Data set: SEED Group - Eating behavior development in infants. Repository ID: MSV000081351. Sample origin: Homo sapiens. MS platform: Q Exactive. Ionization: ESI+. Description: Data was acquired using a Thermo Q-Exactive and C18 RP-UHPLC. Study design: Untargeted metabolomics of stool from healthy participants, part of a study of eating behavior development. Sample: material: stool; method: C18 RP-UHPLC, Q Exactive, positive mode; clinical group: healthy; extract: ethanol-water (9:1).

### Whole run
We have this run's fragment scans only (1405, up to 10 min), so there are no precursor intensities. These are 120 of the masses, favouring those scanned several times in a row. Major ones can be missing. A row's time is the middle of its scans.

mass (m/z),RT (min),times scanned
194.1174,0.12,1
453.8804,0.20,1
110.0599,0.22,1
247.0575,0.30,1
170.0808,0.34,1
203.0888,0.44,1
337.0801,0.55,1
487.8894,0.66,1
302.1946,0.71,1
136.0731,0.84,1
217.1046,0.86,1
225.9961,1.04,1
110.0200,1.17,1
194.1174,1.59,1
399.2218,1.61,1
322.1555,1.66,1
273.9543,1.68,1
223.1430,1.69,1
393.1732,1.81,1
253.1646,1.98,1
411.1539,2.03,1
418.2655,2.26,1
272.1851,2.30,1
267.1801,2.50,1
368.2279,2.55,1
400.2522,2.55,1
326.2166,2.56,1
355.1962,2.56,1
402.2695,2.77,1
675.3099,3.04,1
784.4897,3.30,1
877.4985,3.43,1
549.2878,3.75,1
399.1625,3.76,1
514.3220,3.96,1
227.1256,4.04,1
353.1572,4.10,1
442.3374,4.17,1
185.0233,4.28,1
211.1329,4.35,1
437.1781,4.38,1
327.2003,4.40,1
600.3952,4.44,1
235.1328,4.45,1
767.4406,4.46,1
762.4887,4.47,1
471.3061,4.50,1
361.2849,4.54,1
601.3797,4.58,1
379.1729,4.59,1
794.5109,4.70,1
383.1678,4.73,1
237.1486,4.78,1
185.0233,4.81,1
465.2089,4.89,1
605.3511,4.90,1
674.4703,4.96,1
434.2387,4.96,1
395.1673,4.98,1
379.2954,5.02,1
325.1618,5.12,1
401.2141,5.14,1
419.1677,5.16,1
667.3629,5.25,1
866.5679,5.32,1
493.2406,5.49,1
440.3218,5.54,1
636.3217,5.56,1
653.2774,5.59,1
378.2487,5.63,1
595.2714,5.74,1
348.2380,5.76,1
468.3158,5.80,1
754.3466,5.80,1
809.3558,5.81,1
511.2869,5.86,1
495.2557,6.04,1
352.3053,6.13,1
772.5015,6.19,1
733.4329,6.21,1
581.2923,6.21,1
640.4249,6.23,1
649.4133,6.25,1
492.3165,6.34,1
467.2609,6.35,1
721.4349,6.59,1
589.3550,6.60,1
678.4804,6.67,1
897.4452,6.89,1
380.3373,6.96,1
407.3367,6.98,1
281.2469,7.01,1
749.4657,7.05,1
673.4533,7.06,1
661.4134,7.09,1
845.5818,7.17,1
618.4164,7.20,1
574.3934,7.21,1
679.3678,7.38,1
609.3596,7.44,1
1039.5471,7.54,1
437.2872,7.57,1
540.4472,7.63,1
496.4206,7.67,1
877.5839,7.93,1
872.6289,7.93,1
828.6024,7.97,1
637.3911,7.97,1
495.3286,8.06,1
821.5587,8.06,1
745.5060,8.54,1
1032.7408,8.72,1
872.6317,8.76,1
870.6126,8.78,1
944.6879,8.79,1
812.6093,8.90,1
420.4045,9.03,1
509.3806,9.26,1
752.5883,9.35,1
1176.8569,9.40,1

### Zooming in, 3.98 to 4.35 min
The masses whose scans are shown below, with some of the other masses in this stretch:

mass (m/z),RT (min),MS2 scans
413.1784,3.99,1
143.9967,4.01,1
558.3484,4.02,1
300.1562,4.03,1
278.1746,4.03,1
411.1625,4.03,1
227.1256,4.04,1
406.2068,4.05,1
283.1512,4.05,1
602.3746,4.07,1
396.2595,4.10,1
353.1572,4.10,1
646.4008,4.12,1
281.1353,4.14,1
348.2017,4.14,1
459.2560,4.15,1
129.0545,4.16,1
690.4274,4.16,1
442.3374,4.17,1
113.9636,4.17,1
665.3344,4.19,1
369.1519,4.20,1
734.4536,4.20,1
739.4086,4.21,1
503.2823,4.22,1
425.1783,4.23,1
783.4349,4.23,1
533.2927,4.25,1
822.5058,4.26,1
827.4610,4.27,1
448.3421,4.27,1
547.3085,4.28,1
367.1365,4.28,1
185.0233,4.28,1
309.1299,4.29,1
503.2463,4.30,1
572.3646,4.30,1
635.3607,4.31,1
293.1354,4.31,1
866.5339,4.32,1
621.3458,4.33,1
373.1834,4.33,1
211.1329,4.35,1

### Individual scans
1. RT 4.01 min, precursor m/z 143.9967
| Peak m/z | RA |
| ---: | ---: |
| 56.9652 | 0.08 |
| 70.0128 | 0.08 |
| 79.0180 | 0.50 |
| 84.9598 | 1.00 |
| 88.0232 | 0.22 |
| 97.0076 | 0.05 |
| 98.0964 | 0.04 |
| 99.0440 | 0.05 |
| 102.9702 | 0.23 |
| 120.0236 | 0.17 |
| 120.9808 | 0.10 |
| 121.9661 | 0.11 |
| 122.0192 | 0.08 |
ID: Reads as inorganic or metal-containing ion. A better scan would help confirm this.

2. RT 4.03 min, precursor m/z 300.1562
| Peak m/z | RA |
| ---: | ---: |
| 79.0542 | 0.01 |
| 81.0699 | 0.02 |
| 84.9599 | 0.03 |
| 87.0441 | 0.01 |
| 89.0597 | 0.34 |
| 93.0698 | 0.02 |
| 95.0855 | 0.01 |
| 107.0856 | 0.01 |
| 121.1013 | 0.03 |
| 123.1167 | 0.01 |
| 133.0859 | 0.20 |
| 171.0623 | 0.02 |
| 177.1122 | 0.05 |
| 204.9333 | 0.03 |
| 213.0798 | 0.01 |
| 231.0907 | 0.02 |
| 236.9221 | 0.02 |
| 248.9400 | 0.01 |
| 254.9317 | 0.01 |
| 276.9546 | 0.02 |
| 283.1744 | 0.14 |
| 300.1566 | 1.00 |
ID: By mass alone: 121.1013 C9H13+, 93.0698 C7H9+, 89.0597 C4H9O2+, 81.0699 C6H9+. Commonly read as 89.0597 (polyethylene glycol unit), though other structures fit. No confident formula. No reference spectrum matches.

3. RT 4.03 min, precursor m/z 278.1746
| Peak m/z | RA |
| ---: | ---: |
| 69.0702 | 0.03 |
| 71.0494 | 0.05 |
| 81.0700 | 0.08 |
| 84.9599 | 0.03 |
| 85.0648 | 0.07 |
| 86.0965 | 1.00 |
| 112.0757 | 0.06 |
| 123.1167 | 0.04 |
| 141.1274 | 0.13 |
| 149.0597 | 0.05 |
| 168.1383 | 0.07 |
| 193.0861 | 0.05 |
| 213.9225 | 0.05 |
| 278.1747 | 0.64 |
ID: [M+H]+ of C16H23NO3, probably O=C(CCCCc1ccc(O)c(O)c1)N1CCCCC1. Likely class: Piperidines.
Peaks: 278.1747 C16H24NO3+ precursor | 193.0861 C11H13O3+ (*C(=O)CCCCc1ccc(O)c(O)c1) | 168.1383 C10H18NO+ (*CCCCC(=O)N1CCCCC1) | 149.0597 C9H9O2+ | 141.1274 C9H17O+ | 123.1167 C9H15+ | 112.0757 C6H10NO+ (*C(=O)N1CCCCC1) | 86.0965 C5H12N+ (*N1CCCCC1) | 85.0648 C5H9O+ | 81.0700 C6H9+ | 71.0494 C4H7O+
Structure candidates for C16H23NO3 [M+H]+, most likely first: O=C(CCCCc1ccc(O)c(O)c1)N1CCCCC1: 0.77 | none of these: 0.23

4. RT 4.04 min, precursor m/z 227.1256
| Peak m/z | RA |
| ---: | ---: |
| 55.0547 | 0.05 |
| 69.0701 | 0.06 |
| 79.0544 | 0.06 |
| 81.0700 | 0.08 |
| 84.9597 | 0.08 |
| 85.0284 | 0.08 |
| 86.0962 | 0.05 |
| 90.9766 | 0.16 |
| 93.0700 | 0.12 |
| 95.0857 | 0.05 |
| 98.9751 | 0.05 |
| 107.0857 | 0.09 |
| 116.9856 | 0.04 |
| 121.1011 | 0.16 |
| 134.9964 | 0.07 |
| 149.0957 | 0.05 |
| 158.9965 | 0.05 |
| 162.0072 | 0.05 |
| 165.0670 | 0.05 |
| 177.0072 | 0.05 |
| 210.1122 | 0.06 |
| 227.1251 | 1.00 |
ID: By mass alone: 86.0962 C5H12N+, 69.0701 C5H9+, 55.0547 C4H7+. Commonly read as 86.0962 (leucine or isoleucine immonium), though other structures fit. No confident formula. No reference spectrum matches.

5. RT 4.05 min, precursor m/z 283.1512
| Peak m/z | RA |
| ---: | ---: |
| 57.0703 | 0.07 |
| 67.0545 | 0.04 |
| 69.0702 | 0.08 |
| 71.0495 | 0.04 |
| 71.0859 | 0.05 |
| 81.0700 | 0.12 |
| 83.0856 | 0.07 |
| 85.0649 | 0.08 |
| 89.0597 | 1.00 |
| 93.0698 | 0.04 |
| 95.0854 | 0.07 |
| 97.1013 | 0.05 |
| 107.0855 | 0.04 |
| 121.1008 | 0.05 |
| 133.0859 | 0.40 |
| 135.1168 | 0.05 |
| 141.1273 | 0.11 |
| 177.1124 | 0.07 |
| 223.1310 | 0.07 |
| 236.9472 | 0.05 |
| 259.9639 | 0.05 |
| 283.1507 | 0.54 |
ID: Ion formula probably C13H24NaO5+.
Peaks: 283.1507 C13H24NaO5+ precursor | 223.1310 C11H20NaO3+ (loss of C2H4O2) | 177.1124 C8H17O4+ | 141.1273 C9H17O+ | 135.1168 C10H15+ | 121.1008 C9H13+ | 107.0855 C8H11+ | 97.1013 C7H13+ | 95.0854 C7H11+ | 93.0698 C7H9+ | 89.0597 C4H9O2+ | 85.0649 C5H9O+ | 83.0856 C6H11+ | 81.0700 C6H9+ | 71.0859 C5H11+ | 71.0495 C4H7O+ | 69.0702 C5H9+ | 67.0545 C5H7+ | 57.0703 C4H9+

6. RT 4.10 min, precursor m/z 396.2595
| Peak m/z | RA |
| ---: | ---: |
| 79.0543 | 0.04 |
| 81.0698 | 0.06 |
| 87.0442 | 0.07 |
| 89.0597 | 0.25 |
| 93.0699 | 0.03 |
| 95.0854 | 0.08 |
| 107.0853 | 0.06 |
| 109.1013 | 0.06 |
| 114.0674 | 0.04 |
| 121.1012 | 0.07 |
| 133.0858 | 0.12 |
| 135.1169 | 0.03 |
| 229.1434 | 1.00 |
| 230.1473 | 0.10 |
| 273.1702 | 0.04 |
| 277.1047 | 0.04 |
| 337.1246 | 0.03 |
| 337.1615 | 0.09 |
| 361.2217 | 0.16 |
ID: Precursor loses H2O + NH3 to 361.2217. By mass alone: 121.1012 C9H13+, 109.1013 C8H13+, 107.0853 C8H11+, 95.0854 C7H11+, 89.0597 C4H9O2+, 87.0442 C4H7O2+, 81.0698 C6H9+. Commonly read as 89.0597 (polyethylene glycol unit), though other structures fit. No confident formula. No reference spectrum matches.

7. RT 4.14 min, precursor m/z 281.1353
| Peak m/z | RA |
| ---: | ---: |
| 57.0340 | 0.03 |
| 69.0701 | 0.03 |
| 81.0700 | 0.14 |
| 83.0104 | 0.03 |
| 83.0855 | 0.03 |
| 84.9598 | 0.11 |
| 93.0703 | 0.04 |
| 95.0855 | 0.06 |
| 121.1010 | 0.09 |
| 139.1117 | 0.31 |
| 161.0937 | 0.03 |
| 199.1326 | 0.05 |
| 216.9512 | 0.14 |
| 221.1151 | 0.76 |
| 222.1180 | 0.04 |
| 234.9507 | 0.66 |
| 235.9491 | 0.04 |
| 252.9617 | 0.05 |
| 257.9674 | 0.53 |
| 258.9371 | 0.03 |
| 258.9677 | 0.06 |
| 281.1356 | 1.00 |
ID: Reads as metal adduct ion.

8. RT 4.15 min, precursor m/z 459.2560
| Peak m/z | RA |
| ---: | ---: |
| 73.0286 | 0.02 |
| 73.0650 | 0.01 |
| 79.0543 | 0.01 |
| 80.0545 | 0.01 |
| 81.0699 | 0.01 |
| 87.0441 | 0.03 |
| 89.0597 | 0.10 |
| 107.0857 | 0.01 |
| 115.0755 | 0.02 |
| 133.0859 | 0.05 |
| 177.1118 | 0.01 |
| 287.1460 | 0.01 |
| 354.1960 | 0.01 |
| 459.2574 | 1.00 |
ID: Ion formula probably C19H35N6O7+. This spectrum alone may not be enough to confirm it.
Peaks: 459.2574 C19H35N6O7+ precursor | 287.1460 C10H19N6O4+ | 177.1118 C8H17O4+ | 115.0755 C6H11O2+ | 107.0857 C8H11+ | 89.0597 C4H9O2+ | 87.0441 C4H7O2+ | 81.0699 C6H9+ | 79.0543 C6H7+ | 73.0650 C4H9O+ | 73.0286 C3H5O2+
Structure candidates for C19H34N6O7 [M+H]+, most likely first: CC(C)CC(NC(=O)C(CCC(N)=O)NC(=O)C(CCC(N)=O)NC(=O)C(C)N)C(=O)O (in silico): 0.08 | CCC(C)C(NC(=O)C(CCC(N)=O)NC(=O)C(CCC(N)=O)NC(=O)C(C)N)C(=O)O (in silico): 0.03 | none of these: 0.89

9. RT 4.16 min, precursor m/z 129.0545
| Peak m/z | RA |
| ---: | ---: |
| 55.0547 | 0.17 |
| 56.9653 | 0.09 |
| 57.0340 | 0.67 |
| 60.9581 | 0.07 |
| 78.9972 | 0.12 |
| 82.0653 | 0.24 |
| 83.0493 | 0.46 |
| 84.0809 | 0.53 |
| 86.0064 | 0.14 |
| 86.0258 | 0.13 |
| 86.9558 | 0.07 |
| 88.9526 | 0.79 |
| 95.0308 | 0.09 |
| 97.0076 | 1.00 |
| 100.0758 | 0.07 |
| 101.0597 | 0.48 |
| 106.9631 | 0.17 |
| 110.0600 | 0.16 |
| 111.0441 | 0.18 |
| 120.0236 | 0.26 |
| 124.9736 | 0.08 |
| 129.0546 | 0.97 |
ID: Precursor loses H2O to 111.0441, CO to 101.0597, CH2O2 to 83.0493, C2H2O3 to 55.0547. By mass alone: 111.0441 C6H7O2+, 101.0597 C5H9O2+, 83.0493 C5H7O+, 57.0340 C3H5O+, 55.0547 C4H7+. No confident formula. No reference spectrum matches.

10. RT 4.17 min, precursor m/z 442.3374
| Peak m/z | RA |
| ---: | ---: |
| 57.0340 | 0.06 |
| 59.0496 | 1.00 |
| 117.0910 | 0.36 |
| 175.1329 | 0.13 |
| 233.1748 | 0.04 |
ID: [M+NH4]+ of C21H44O8, probably PPG (7), CC(O)COC(C)COC(C)COC(C)COC(C)COC(C)COC(C)CO. Likely class: Organooxygen compounds.
Peaks: 175.1329 C9H19O3+ | 117.0910 C6H13O2+ | 59.0496 C3H7O+ | 57.0340 C3H5O+
Structure candidates for C21H44O8 [M+NH4]+, most likely first: PPG (7), CC(O)COC(C)COC(C)COC(C)COC(C)COC(C)COC(C)CO: 0.86 | CC(O)COCC(C)OCC(C)OCC(C)OCC(C)OCC(C)OCC(C)O: 0.03 | none of these: 0.11

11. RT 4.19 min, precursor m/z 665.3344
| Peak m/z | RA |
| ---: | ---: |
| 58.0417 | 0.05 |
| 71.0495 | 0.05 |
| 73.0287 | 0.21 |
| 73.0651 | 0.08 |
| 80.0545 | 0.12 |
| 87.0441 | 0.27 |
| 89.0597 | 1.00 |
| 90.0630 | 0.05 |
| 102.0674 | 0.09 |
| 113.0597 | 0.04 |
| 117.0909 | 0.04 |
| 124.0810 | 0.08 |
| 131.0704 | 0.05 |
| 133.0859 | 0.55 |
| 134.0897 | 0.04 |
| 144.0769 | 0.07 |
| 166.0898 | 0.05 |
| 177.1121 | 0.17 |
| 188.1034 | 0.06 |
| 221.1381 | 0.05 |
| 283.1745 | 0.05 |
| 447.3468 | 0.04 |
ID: C29H54NaO15+; most likely C29H54O15 as [M+Na]+. No structure assigned. Likely class: Carboxylic acids and derivatives. Another ion of the same compound would help confirm this.
Peaks: 283.1745 C12H27O7+ | 221.1381 C10H21O5+ | 177.1121 C8H17O4+ | 131.0704 C6H11O3+ | 117.0909 C6H13O2+ | 89.0597 C4H9O2+ | 87.0441 C4H7O2+ | 73.0651 C4H9O+ | 73.0287 C3H5O2+ | 71.0495 C4H7O+

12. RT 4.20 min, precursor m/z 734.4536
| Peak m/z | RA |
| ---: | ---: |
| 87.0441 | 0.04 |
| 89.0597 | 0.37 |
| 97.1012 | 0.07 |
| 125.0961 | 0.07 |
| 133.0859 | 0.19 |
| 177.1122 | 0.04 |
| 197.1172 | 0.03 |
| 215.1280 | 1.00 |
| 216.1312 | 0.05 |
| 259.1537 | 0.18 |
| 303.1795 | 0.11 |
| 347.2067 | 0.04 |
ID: C33H68NO16+; most likely C33H64O16 as [M+NH4]+. No structure assigned.
Peaks: 303.1795 C15H27O6+ | 259.1537 C13H23O5+ | 215.1280 C11H19O4+ | 125.0961 C8H13O+ | 97.1012 C7H13+ | 89.0597 C4H9O2+ | 87.0441 C4H7O2+

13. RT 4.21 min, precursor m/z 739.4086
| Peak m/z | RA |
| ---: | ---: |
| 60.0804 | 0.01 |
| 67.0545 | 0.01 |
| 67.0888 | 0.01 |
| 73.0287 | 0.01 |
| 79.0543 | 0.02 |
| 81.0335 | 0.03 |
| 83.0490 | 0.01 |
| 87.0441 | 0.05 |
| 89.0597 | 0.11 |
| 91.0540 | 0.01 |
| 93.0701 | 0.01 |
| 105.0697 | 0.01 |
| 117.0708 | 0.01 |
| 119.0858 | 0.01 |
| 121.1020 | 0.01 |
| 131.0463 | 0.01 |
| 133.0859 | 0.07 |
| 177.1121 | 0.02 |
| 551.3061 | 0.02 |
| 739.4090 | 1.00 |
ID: Elutes with scan 12, and the two masses fit one molecule, C33H64O16, as [M+NH4]+ there and [M+Na]+ here. The ion is then C33H64NaO16+.
Peaks: 739.4090 C33H64NaO16+ precursor | 177.1121 C8H17O4+ | 121.1020 C9H13+ | 119.0858 C9H11+ | 117.0708 C9H9+ | 105.0697 C8H9+ | 93.0701 C7H9+ | 91.0540 C7H7+ | 89.0597 C4H9O2+ | 87.0441 C4H7O2+ | 83.0490 C5H7O+ | 81.0335 C5H5O+ | 79.0543 C6H7+ | 73.0287 C3H5O2+ | 67.0545 C5H7+

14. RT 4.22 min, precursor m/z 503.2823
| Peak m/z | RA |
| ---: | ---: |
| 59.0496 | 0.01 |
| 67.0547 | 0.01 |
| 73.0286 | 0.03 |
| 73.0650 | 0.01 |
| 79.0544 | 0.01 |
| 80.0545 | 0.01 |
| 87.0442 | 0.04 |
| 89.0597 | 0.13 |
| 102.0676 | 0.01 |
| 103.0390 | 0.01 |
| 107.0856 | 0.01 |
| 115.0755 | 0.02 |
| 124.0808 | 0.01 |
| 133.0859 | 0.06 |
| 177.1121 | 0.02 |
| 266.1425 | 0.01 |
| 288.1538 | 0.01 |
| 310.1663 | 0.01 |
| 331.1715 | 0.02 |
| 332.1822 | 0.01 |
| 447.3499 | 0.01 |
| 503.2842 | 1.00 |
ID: C23H44NaO10+; most likely C23H44O10 as [M+Na]+. No structure assigned. Another ion of the same compound would help confirm this.
Peaks: 503.2842 C23H44NaO10+ precursor | 331.1715 C14H28NaO7+ | 177.1121 C8H17O4+ | 115.0755 C6H11O2+ | 107.0856 C8H11+ | 103.0390 C4H7O3+ | 89.0597 C4H9O2+ | 87.0442 C4H7O2+ | 79.0544 C6H7+ | 73.0650 C4H9O+ | 73.0286 C3H5O2+ | 67.0547 C5H7+ | 59.0496 C3H7O+

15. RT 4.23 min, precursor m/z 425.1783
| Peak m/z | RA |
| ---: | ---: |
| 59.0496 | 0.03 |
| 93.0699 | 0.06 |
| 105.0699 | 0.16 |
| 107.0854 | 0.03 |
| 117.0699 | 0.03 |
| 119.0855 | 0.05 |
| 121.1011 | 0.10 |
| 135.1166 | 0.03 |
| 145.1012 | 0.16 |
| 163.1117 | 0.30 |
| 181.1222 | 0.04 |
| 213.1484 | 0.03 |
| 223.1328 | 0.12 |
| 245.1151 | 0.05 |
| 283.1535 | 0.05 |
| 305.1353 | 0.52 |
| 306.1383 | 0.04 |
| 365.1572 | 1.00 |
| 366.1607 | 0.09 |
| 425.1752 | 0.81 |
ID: Precursor loses C2H4O2 to 365.1572. By mass alone: 163.1117 C11H15O+, 145.1012 C11H13+, 121.1011 C9H13+, 119.0855 C9H11+, 105.0699 C8H9+, 93.0699 C7H9+. Candidate ion formulas, none certain: C19H30NaO9+, score 0.22. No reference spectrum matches.

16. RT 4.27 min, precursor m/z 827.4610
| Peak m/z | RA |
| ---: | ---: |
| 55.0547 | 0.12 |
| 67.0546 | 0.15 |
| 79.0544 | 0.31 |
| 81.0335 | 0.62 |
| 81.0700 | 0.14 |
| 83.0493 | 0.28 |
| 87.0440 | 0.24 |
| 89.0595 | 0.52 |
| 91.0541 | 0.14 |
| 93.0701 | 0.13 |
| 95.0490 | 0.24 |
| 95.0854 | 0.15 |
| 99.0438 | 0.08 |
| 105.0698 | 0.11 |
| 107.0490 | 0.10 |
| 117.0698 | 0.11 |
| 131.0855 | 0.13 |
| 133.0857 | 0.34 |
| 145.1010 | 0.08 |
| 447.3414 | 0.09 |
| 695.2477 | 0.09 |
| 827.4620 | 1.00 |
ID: C37H72NaO18+; most likely C37H72O18 as [M+Na]+. No structure assigned. Another ion of the same compound would help confirm this.
Peaks: 827.4620 C37H72NaO18+ precursor | 145.1010 C11H13+ | 131.0855 C10H11+ | 117.0698 C9H9+ | 107.0490 C7H7O+ | 105.0698 C8H9+ | 99.0438 C5H7O2+ | 95.0854 C7H11+ | 95.0490 C6H7O+ | 93.0701 C7H9+ | 91.0541 C7H7+ | 89.0595 C4H9O2+ | 87.0440 C4H7O2+ | 83.0493 C5H7O+ | 81.0700 C6H9+ | 81.0335 C5H5O+ | 79.0544 C6H7+ | 67.0546 C5H7+ | 55.0547 C4H7+

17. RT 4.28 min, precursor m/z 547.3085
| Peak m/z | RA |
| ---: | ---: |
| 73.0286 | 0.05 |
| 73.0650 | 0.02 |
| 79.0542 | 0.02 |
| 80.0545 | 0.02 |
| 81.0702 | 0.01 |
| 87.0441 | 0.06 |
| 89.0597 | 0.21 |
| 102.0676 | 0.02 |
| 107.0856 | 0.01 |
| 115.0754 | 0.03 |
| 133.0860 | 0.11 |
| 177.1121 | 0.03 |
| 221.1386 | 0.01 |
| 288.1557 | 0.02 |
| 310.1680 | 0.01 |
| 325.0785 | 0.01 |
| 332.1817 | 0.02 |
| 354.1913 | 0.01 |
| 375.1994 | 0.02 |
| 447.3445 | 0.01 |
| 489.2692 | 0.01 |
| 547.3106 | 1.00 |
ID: By mass alone: 115.0754 C6H11O2+, 107.0856 C8H11+, 89.0597 C4H9O2+, 87.0441 C4H7O2+, 81.0702 C6H9+, 79.0542 C6H7+, 73.0650 C4H9O+, 73.0286 C3H5O2+. Commonly read as 89.0597 (polyethylene glycol unit), though other structures fit. No confident formula. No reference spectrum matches.

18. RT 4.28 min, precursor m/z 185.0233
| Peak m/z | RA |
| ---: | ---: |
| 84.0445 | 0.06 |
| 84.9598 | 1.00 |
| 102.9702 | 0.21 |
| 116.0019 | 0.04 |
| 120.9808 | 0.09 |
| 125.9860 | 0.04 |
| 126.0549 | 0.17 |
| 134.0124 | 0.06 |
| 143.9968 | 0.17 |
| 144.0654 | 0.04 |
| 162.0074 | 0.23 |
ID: Likely calcium adduct ion: CaC5H9N2O3+.

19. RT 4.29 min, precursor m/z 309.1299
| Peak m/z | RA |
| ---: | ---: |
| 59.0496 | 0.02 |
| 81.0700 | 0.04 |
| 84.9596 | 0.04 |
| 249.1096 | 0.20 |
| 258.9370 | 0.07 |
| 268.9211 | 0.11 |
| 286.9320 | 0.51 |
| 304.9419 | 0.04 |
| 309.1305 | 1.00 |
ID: C14H22NaO6+; most likely C14H22O6 as [M+Na]+. No structure assigned.

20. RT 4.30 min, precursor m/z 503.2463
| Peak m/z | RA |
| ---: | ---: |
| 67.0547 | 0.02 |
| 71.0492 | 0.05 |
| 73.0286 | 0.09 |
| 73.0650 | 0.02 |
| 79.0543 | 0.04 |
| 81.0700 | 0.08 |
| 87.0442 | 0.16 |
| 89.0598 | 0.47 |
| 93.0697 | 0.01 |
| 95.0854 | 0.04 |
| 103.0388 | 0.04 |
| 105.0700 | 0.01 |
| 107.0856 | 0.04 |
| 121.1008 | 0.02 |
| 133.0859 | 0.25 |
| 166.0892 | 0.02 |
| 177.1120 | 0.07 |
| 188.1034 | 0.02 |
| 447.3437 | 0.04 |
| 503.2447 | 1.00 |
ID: C22H40NaO11+; most likely C22H40O11 as [M+Na]+. No structure assigned. Another ion of the same compound would help confirm this.
Peaks: 503.2447 C22H40NaO11+ precursor | 177.1120 C8H17O4+ | 107.0856 C8H11+ | 103.0388 C4H7O3+ | 95.0854 C7H11+ | 89.0598 C4H9O2+ | 87.0442 C4H7O2+ | 81.0700 C6H9+ | 79.0543 C6H7+ | 73.0286 C3H5O2+ | 71.0492 C4H7O+

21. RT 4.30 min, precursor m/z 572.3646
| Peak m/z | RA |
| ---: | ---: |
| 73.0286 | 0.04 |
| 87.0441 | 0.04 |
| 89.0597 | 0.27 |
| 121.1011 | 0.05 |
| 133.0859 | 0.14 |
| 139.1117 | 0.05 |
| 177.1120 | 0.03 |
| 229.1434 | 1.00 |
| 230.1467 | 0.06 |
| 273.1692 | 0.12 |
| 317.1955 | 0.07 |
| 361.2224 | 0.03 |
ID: Tentatively O=C(CCCCCCCCC(=O)OCCOCCOCCOCCO)OCCOCCOCCOCCO (C26H50O12, [M+NH4]+).
Peaks: 273.1692 C14H25O5+ | 229.1434 C12H21O4+ | 139.1117 C9H15O+ | 121.1011 C9H13+ | 89.0597 C4H9O2+ | 87.0441 C4H7O2+ | 73.0286 C3H5O2+
Structure candidates for C26H50O12 [M+NH4]+, most likely first: O=C(CCCCCCCCC(=O)OCCOCCOCCOCCO)OCCOCCOCCOCCO: 0.66 | none of these: 0.34

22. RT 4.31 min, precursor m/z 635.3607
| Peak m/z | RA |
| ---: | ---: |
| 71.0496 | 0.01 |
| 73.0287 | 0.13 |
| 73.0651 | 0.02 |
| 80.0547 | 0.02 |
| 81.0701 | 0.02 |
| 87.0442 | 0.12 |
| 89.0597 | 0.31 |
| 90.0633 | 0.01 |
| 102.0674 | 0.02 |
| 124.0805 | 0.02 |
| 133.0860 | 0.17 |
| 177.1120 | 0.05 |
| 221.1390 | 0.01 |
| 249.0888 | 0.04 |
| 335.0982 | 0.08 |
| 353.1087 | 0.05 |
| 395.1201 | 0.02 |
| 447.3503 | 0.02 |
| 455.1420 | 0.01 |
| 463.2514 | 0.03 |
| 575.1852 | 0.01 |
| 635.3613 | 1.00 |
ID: By mass alone: 89.0597 C4H9O2+, 87.0442 C4H7O2+, 81.0701 C6H9+, 73.0651 C4H9O+, 73.0287 C3H5O2+. Commonly read as 89.0597 (polyethylene glycol unit), though other structures fit. Candidate ion formulas, none certain: C31H55O13+, score 0.10. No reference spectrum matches.

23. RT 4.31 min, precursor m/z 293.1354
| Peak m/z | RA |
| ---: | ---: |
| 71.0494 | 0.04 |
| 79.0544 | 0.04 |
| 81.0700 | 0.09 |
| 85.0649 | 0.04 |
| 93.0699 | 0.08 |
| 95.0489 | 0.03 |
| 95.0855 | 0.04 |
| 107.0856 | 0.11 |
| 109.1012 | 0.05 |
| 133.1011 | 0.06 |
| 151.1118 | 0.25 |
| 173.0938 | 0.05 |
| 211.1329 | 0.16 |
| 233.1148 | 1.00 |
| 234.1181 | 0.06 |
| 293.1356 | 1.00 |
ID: Ion formula probably C14H22NaO5+.
Peaks: 293.1356 C14H22NaO5+ precursor | 233.1148 C12H18NaO3+ (loss of C2H4O2) | 211.1329 C12H19O3+ (loss of C2H3NaO2) | 173.0938 C10H14NaO+ | 151.1118 C10H15O+ | 109.1012 C8H13+ | 107.0856 C8H11+ | 95.0855 C7H11+ | 93.0699 C7H9+ | 81.0700 C6H9+ | 71.0494 C4H7O+

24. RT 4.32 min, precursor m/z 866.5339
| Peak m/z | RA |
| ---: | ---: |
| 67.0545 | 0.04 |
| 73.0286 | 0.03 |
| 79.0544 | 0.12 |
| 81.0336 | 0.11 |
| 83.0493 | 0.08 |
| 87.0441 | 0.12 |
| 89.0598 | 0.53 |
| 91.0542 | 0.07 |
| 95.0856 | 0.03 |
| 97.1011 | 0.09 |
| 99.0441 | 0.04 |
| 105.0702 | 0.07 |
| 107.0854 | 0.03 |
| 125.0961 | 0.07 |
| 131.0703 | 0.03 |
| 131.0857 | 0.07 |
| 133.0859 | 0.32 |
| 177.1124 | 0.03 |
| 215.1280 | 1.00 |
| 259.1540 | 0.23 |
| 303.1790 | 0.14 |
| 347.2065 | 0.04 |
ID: C39H80NO19+; most likely C39H76O19 as [M+NH4]+. No structure assigned. A better scan would help confirm this.
Peaks: 303.1790 C15H27O6+ | 259.1540 C13H23O5+ | 215.1280 C11H19O4+ | 131.0857 C10H11+ | 125.0961 C8H13O+ | 105.0702 C8H9+ | 97.1011 C7H13+ | 91.0542 C7H7+ | 89.0598 C4H9O2+ | 87.0441 C4H7O2+ | 83.0493 C5H7O+ | 81.0336 C5H5O+ | 79.0544 C6H7+
Structure candidates for C39H76O19 [M+NH4]+, most likely first: O=C(O)CCCCCCCC(=O)OCCOCCOCCOCCOCCOCCOCCOCCOCCOCCOCCOCCOCCOCCOCCO (in silico): 0.17 | none of these: 0.83

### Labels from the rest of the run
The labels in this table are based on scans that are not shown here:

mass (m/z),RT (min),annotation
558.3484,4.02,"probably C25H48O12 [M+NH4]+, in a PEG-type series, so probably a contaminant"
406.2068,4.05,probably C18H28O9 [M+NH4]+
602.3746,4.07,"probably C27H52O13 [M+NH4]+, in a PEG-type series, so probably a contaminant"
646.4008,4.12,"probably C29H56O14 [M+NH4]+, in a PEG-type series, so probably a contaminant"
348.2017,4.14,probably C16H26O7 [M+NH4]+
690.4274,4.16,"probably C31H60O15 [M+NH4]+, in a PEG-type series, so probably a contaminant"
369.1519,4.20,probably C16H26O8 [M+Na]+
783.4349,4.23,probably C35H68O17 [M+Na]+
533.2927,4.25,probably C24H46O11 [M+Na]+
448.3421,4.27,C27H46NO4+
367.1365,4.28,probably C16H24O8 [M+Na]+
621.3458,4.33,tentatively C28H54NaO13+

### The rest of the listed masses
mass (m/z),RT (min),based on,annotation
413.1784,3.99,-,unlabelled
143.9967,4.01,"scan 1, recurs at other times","probably an inorganic or metal-containing ion (perhaps background, or a peak's tail)"
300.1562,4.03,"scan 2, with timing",probably [M+Na]+ of the molecule that gives 278.1746 (likely O=C(CCCCc1ccc(O)c(O)c1)N1CCCCC1)
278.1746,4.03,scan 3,"likely O=C(CCCCc1ccc(O)c(O)c1)N1CCCCC1, C16H23NO3 [M+H]+"
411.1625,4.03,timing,probably [M+Na]+ of the molecule that gives 406.2068 (C18H28O9)
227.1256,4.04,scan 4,unlabelled
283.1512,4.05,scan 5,tentatively C13H24NaO5+
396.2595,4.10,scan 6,unlabelled
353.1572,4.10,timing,probably [M+Na]+ of the molecule that gives 348.2017 (C16H26O7)
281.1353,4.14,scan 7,probably a metal adduct ion
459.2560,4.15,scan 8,tentatively C19H35N6O7+
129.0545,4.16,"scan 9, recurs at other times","unlabelled (perhaps background, or a peak's tail)"
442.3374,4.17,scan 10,"likely PPG (7), C21H44O8 [M+NH4]+, usually a lab contaminant"
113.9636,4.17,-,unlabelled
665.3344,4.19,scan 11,probably C29H54O15 [M+Na]+
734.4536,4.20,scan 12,"probably C33H64O16 [M+NH4]+, in a PEG-type series, so probably a contaminant"
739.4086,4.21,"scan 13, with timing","probably [M+Na]+ of the molecule that gives 734.4536 (C33H64O16), in a PEG-type series, so probably a contaminant"
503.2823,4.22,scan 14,probably C23H44O10 [M+Na]+
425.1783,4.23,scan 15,unlabelled
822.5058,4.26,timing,probably [M+NH4]+ of the molecule that gives 827.4610 (C37H72O18)
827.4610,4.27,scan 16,probably C37H72O18 [M+Na]+
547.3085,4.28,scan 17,unlabelled
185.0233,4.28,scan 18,probably a calcium adduct ion
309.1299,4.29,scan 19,probably C14H22O6 [M+Na]+
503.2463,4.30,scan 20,probably C22H40O11 [M+Na]+
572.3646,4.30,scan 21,"tentatively O=C(CCCCCCCCC(=O)OCCOCCOCCOCCO)OCCOCCOCCOCCO, C26H50O12 [M+NH4]+, usually a lab contaminant"
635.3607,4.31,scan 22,unlabelled
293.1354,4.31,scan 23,tentatively C14H22NaO5+
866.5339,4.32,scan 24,probably C39H76O19 [M+NH4]+
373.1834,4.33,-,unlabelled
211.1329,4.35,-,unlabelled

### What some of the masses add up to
- At 4.03 min, 2 masses probably come from one molecule, likely O=C(CCCCc1ccc(O)c(O)c1)N1CCCCC1 (C16H23NO3): 278.1746 [M+H]+ and 300.1562 [M+Na]+.
- At 4.05 min, 2 masses probably come from one molecule, C18H28O9: 406.2068 [M+NH4]+ and 411.1625 [M+Na]+.
- At 4.14 min, 2 masses probably come from one molecule, C16H26O7: 348.2017 [M+NH4]+ and 353.1572 [M+Na]+.
- At 4.20 min, 2 masses probably come from one molecule, C33H64O16, in a PEG-type series, so probably a contaminant: 734.4536 [M+NH4]+ and 739.4086 [M+Na]+.
- At 4.27 min, 2 masses probably come from one molecule, C37H72O18: 827.4610 [M+Na]+ and 822.5058 [M+NH4]+.